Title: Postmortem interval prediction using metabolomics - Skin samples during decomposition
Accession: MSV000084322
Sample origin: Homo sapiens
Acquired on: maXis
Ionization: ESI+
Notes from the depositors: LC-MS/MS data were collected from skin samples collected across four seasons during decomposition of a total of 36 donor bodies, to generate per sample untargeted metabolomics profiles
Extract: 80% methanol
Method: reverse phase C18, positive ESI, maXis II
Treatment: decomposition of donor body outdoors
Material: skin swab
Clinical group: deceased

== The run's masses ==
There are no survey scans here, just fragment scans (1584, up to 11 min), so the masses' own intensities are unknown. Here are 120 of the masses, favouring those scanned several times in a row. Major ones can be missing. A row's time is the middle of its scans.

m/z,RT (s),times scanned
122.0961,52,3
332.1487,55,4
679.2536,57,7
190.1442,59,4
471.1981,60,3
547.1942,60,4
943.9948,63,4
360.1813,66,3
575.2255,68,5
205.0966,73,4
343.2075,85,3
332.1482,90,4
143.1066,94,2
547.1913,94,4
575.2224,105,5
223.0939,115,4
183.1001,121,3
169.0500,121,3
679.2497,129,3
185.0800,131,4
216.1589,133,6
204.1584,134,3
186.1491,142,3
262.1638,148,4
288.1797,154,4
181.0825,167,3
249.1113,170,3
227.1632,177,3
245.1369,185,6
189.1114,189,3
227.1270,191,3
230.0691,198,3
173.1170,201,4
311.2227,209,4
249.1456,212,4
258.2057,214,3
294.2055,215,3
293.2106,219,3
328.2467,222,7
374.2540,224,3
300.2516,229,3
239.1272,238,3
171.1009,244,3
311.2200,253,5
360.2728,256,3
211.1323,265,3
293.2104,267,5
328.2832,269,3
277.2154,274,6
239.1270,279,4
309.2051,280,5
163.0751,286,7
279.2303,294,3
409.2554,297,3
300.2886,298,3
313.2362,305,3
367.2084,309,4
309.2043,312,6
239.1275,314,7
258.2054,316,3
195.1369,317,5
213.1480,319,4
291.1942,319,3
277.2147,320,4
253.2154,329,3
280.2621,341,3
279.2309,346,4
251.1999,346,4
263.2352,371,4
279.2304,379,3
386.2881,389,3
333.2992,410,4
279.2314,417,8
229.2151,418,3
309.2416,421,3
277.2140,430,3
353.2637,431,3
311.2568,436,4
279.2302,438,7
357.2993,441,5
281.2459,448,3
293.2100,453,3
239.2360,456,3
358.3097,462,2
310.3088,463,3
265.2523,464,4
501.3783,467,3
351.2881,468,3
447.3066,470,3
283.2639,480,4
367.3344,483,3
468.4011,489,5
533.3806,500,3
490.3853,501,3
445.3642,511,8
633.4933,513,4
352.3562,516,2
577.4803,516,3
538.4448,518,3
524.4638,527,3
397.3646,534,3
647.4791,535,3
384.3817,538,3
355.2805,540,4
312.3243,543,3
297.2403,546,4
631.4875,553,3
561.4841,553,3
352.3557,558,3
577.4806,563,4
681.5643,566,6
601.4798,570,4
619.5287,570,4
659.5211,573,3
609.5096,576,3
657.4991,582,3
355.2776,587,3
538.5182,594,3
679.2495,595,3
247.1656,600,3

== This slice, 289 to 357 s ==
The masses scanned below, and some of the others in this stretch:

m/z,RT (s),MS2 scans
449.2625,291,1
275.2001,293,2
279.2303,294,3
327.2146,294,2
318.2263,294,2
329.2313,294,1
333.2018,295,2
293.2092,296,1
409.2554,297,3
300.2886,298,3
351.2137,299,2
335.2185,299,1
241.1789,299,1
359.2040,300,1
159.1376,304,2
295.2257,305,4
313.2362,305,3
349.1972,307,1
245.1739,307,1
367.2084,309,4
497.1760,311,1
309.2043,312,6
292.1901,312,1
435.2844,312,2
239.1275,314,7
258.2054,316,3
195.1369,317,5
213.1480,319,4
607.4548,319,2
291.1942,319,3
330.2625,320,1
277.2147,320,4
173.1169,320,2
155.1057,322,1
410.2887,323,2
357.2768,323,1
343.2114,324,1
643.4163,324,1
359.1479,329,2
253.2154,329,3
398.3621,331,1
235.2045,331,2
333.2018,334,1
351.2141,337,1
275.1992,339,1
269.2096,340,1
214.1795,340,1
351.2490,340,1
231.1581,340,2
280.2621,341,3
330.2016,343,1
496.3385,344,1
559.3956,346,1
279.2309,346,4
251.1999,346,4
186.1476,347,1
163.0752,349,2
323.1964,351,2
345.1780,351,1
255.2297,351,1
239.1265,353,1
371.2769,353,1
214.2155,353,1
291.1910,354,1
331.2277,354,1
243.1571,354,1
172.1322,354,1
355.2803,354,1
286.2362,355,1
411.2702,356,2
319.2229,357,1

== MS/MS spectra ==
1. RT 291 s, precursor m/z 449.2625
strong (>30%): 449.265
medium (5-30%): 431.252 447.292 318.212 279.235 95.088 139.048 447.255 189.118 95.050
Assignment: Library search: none. No formula scored well. Precursor loses H2O to 431.252.

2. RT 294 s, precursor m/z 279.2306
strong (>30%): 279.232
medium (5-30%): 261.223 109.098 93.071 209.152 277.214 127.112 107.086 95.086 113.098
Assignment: The ion is C18H31O2+.
Annotated peaks: 279.232 = C18H31O2+ (precursor); 261.223 = C18H29O+; 209.152 = C13H21O2+; 127.112 = C8H15O+; 107.086 = C8H11+; 95.086 = C7H11+; 93.071 = C7H9+

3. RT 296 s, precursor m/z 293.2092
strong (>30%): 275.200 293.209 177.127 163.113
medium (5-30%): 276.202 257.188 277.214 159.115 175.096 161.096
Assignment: The ion is C18H29O3+.
Annotated peaks: 293.209 = C18H29O3+ (precursor); 275.200 = C18H27O2+; 257.188 = C18H25O+; 177.127 = C12H17O+; 163.113 = C11H15O+; 161.096 = C11H13O+

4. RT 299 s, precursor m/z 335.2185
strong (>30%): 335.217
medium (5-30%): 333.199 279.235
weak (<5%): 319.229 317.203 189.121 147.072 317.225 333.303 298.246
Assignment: The ion is C18H32NaO4+. This ion alone may not settle the call.

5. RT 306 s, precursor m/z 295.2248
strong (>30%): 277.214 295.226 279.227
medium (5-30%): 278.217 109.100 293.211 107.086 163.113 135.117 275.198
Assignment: The ion is C18H31O3+.
Annotated peaks: 295.226 = C18H31O3+ (precursor); 277.214 = C18H29O2+; 163.113 = C11H15O+; 135.117 = C10H15+; 109.100 = C8H13+; 107.086 = C8H11+

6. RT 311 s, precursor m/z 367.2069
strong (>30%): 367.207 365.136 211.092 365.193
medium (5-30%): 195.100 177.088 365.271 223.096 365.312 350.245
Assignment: Tentative composition C18H32NaO6+. The call may need more than this one scan.

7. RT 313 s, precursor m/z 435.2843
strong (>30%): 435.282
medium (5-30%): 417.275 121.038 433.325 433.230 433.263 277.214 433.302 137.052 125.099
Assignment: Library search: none. No formula scored well. Precursor loses H2O to 417.275.

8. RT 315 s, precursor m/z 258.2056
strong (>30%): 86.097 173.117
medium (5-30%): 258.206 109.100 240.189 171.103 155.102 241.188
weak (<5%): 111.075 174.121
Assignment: Ion C14H28NO3+, likely [M+H]+ of C14H27NO3; structure open.
Annotated peaks: 258.206 = C14H28NO3+ (precursor); 173.117 = C9H17O3+; 171.103 = C9H15O3+; 109.100 = C8H13+; 86.097 = C5H12N+

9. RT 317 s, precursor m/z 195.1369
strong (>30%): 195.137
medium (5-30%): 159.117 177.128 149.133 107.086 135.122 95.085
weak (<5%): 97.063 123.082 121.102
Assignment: The ion is C12H19O2+.
Annotated peaks: 195.137 = C12H19O2+ (precursor); 177.128 = C12H17O+; 159.117 = C12H15+; 149.133 = C11H17+; 123.082 = C8H11O+; 121.102 = C9H13+; 107.086 = C8H11+; 95.085 = C7H11+

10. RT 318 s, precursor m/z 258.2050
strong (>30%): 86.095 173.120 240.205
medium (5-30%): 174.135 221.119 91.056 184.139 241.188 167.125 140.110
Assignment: Tentative composition C14H28NO3+. Much of the strong signal is not assigned to this ion.

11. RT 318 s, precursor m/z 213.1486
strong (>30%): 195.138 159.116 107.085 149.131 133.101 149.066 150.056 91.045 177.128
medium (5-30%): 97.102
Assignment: The ion is C12H21O3+.
Annotated peaks: 195.138 = C12H19O2+; 177.128 = C12H17O+; 159.116 = C12H15+; 149.131 = C11H17+; 133.101 = C10H13+; 107.085 = C8H11+; 97.102 = C7H13+

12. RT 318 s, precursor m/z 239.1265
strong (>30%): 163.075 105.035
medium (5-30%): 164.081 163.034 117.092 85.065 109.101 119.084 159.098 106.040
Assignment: Ion C13H19O4+, likely [M+H]+ of C13H18O4; structure open. Class: Benzene and substituted derivatives.
Annotated peaks: 163.075 = C10H11O2+; 117.092 = C6H13O2+; 109.101 = C8H13+; 105.035 = C7H5O+; 85.065 = C5H9O+

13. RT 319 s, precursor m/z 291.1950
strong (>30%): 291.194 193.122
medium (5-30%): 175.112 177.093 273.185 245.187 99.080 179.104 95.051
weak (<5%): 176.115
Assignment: The ion is C18H27O3+.
Annotated peaks: 291.194 = C18H27O3+ (precursor); 273.185 = C18H25O2+; 193.122 = C12H17O2+; 177.093 = C11H13O2+; 175.112 = C12H15O+; 99.080 = C6H11O+

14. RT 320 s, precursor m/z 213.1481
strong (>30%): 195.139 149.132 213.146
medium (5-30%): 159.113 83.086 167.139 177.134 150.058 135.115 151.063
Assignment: The ion is C12H21O3+.
Annotated peaks: 195.139 = C12H19O2+; 149.132 = C11H17+; 135.115 = C10H15+; 83.086 = C6H11+

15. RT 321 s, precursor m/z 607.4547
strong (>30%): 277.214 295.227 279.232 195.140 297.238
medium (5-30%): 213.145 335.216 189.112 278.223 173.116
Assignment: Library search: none. No formula scored well.

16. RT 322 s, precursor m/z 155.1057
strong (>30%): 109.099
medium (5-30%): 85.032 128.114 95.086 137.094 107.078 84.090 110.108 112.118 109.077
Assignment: Tentative composition C9H15O2+. A better scan would help confirm this.

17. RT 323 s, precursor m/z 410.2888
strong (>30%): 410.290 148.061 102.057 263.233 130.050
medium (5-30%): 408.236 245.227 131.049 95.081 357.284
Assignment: Ion C23H40NO5+, likely [M+H]+ of C23H39NO5; structure open. Class: Carboxylic acids and derivatives.
Annotated peaks: 410.290 = C23H40NO5+ (precursor); 245.227 = C18H29+; 148.061 = C5H10NO4+; 131.049 = C9H7O+; 130.050 = C5H8NO3+; 102.057 = C4H8NO2+

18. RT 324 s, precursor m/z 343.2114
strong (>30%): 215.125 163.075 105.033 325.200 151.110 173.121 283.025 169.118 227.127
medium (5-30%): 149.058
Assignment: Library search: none. No formula scored well. Precursor loses H2O to 325.200.

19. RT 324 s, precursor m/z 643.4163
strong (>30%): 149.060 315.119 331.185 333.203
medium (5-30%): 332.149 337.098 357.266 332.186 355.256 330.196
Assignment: The ion is C36H60NaO8+. A better scan would help confirm this.
Annotated peaks: 357.266 = C20H37O5+; 331.185 = C18H28NaO4+; 149.060 = C9H9O2+

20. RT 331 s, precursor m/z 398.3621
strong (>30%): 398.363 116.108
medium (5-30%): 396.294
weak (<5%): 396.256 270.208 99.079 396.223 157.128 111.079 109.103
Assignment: Tentative composition C24H48NO3+.
Annotated peaks: 398.363 = C24H48NO3+ (precursor); 270.208 = C15H28NO3+; 116.108 = C6H14NO+; 111.079 = C7H11O+; 109.103 = C8H13+; 99.079 = C6H11O+

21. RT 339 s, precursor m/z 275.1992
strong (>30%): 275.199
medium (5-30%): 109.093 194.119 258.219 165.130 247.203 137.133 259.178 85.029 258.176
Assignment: Tentative composition C18H27O2+. A better scan would help confirm this.

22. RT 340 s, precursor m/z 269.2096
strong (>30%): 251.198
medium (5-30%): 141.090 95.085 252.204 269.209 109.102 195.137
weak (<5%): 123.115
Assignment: Ion C16H29O3+, likely [M+H]+ of C16H28O3; structure open.
Annotated peaks: 269.209 = C16H29O3+ (precursor); 251.198 = C16H27O2+; 195.137 = C12H19O2+; 141.090 = C8H13O2+; 109.102 = C8H13+; 95.085 = C7H11+
Possible structures for C16H28O3 [M+H]+ (probability): 20% NP45, CC1(C)CCCC2(C)C1CCC(C)(O)C2CC(=O)O; 80% something else

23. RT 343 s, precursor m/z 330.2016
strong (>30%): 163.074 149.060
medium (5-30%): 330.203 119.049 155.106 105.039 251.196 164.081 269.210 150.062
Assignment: Tentative composition C20H28NO3+. A better scan would help confirm this.
Annotated peaks: 330.203 = C20H28NO3+ (precursor); 163.074 = C10H11O2+; 155.106 = C9H15O2+; 149.060 = C9H9O2+; 119.049 = C8H7O+

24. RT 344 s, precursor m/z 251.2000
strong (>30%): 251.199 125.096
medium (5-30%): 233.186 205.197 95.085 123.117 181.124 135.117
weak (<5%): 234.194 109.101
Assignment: The ion is C16H27O2+.
Annotated peaks: 251.199 = C16H27O2+ (precursor); 205.197 = C15H25+; 181.124 = C11H17O2+; 135.117 = C10H15+; 125.096 = C8H13O+; 123.117 = C9H15+; 109.101 = C8H13+; 95.085 = C7H11+
Possible structures for C16H26O2 [M+H]+ (probability): 10% Sclareolide, CC1(C)CCCC2(C)C1CCC1(C)OC(=O)CC12; 90% something else

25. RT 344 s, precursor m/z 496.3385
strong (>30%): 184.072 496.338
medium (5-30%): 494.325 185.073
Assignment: lysophosphatidylcholine; LPC 16:0; C24H50NO7P; [M+H]+. The spectrum gives chain length, not branching or attachment site.
Annotated peaks: 496.338 = C24H51NO7P+ (precursor); 184.072 = C5H15NO4P+

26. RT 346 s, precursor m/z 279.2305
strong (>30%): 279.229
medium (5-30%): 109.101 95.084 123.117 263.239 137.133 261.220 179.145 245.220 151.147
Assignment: The ion is C18H31O2+.
Annotated peaks: 279.229 = C18H31O2+ (precursor); 261.220 = C18H29O+; 151.147 = C11H19+; 137.133 = C10H17+; 123.117 = C9H15+; 109.101 = C8H13+; 95.084 = C7H11+

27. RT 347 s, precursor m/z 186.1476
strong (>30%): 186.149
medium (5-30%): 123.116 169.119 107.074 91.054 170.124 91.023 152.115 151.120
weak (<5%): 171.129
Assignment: Tentative composition C10H20NO2+.

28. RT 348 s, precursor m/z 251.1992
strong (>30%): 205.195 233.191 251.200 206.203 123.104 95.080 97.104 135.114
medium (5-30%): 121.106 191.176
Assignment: The ion is C16H27O2+.

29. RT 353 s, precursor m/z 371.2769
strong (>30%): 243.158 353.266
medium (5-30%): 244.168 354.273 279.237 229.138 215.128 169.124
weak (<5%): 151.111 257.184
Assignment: Tentative composition C21H39O5+. A better scan would help confirm this.
Annotated peaks: 353.266 = C21H37O4+; 243.158 = C13H23O4+; 215.128 = C11H19O4+; 169.124 = C10H17O2+; 151.111 = C10H15O+

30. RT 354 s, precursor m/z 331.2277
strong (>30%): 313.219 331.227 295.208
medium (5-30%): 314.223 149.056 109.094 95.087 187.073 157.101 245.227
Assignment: Tentative composition C21H31O3+.
Annotated peaks: 331.227 = C21H31O3+ (precursor); 313.219 = C21H29O2+; 295.208 = C21H27O+; 245.227 = C18H29+; 157.101 = C12H13+; 95.087 = C7H11+
Possible structures for C21H32O4 [M+H-H2O]+ (probability): 9% Alfadolone, CC12CC(=O)C3C(CCC4CC(O)CCC43C)C1CCC2C(=O)CO; 5% CC(=O)C1(O)CCC2C3CCC4CC(O)CCC4(C)C3C(=O)CC21C; 86% something else

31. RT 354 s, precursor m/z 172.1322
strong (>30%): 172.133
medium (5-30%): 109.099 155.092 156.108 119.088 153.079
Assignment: Tentative composition C9H18NO2+. A better scan would help confirm this.

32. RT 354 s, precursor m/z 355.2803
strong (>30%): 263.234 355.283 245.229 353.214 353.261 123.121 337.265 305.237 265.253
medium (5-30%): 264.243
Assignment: The ion is C21H39O4+. A better scan would help confirm this. Much of the strong signal is not assigned to this ion.

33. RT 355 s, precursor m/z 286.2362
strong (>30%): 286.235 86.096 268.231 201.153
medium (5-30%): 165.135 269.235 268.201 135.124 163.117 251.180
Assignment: Ion C16H32NO3+, likely [M+H]+ of C16H31NO3; structure open.

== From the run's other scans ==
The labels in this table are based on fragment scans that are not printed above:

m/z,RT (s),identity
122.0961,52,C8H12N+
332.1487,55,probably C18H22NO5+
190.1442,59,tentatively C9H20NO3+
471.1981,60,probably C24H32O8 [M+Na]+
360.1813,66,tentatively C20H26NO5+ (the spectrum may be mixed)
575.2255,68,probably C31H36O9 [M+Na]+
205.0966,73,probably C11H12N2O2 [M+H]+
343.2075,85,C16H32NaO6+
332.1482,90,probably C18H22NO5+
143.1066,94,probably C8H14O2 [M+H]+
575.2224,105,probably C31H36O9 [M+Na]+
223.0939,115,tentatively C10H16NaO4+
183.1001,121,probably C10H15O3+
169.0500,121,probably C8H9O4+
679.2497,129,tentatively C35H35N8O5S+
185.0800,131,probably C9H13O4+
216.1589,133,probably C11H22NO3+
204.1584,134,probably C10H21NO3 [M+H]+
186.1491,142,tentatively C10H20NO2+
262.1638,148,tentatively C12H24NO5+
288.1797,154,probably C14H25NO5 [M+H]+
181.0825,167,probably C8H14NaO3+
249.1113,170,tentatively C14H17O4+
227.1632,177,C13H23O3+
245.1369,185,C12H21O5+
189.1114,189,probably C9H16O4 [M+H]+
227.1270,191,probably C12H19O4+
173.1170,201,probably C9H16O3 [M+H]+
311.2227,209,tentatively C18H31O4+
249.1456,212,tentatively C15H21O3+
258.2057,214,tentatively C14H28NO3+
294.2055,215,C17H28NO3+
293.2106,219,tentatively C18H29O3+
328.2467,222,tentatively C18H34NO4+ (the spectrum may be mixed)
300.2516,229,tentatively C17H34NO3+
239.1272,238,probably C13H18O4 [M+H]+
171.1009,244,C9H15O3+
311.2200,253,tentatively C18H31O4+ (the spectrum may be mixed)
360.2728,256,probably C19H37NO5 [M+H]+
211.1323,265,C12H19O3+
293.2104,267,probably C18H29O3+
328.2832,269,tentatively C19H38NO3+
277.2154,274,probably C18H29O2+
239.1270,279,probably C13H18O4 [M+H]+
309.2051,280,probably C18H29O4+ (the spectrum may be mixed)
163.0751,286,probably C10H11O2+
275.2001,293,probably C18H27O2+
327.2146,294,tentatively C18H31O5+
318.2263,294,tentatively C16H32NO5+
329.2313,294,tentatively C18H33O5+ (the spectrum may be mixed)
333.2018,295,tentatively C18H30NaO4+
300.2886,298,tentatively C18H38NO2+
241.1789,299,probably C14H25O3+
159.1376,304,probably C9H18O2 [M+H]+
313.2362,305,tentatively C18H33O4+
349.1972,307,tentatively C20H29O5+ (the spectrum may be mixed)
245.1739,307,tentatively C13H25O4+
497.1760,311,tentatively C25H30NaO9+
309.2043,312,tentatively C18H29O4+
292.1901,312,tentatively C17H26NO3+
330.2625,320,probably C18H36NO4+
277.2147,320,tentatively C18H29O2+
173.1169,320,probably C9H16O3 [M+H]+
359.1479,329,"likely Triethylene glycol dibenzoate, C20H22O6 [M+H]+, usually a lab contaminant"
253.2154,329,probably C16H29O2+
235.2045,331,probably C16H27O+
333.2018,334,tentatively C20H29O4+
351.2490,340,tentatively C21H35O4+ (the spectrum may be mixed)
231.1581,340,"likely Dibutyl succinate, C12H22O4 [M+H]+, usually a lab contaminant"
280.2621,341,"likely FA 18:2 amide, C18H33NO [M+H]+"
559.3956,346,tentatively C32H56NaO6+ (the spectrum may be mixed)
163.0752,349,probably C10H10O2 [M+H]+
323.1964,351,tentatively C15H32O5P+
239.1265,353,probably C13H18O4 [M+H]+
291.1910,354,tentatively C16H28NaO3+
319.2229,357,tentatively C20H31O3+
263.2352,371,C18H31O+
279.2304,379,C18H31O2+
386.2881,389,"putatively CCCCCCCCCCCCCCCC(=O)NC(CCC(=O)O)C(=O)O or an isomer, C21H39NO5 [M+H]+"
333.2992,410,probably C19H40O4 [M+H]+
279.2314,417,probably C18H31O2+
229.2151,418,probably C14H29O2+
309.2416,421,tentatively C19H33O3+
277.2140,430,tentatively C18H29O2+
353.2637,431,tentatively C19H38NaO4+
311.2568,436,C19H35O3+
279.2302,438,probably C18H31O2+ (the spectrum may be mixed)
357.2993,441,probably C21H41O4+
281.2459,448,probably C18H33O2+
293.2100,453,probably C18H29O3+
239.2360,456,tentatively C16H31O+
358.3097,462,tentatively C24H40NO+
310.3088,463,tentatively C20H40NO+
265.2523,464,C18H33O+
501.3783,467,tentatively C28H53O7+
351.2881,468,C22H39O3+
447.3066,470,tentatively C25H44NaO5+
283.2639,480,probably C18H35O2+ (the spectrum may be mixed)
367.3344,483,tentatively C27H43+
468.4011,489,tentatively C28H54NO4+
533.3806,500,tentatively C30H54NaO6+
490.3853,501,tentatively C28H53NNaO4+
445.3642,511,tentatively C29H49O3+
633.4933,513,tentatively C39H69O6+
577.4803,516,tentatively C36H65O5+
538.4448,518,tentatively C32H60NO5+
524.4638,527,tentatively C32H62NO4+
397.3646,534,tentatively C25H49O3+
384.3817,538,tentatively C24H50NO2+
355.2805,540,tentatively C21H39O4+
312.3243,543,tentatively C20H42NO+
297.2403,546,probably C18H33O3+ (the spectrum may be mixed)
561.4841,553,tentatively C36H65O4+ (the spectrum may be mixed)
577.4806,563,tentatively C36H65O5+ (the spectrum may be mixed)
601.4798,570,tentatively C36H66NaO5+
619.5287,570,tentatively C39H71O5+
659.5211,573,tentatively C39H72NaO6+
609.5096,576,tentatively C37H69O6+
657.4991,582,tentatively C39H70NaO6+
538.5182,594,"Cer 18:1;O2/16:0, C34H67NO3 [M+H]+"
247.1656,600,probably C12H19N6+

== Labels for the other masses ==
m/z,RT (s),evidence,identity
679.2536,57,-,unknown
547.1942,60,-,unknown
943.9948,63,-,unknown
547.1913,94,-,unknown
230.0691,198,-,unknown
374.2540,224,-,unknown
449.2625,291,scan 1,unknown
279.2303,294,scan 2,C18H31O2+
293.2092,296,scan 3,C18H29O3+
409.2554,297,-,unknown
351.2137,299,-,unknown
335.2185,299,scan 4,probably C18H32NaO4+
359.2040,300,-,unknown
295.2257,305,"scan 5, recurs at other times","C18H31O3+ (perhaps background, or a peak's tail)"
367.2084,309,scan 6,tentatively C18H32NaO6+
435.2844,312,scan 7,unknown
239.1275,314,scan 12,probably C13H18O4 [M+H]+
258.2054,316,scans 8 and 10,probably C14H27NO3 [M+H]+
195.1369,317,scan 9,C12H19O2+
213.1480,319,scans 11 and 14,C12H21O3+
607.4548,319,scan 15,unknown
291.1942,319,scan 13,C18H27O3+
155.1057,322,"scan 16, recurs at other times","tentatively C9H15O2+ (perhaps background, or a peak's tail)"
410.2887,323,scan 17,probably C23H39NO5 [M+H]+
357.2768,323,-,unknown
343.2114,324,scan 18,unknown
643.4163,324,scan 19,probably C36H60NaO8+
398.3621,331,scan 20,tentatively C24H48NO3+
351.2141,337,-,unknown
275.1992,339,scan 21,tentatively C18H27O2+
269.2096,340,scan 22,probably C16H28O3 [M+H]+
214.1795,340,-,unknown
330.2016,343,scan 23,tentatively C20H28NO3+
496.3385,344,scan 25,"LPC 16:0, C24H50NO7P [M+H]+"
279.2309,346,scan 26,C18H31O2+
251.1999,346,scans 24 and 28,C16H27O2+
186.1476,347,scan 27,tentatively C10H20NO2+
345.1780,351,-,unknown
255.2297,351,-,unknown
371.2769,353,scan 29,tentatively C21H39O5+
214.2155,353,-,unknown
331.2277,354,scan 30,tentatively C21H31O3+
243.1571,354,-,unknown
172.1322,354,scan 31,tentatively C9H18NO2+
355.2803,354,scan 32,probably C21H39O4+ (the spectrum may be mixed)
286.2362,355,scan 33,probably C16H31NO3 [M+H]+
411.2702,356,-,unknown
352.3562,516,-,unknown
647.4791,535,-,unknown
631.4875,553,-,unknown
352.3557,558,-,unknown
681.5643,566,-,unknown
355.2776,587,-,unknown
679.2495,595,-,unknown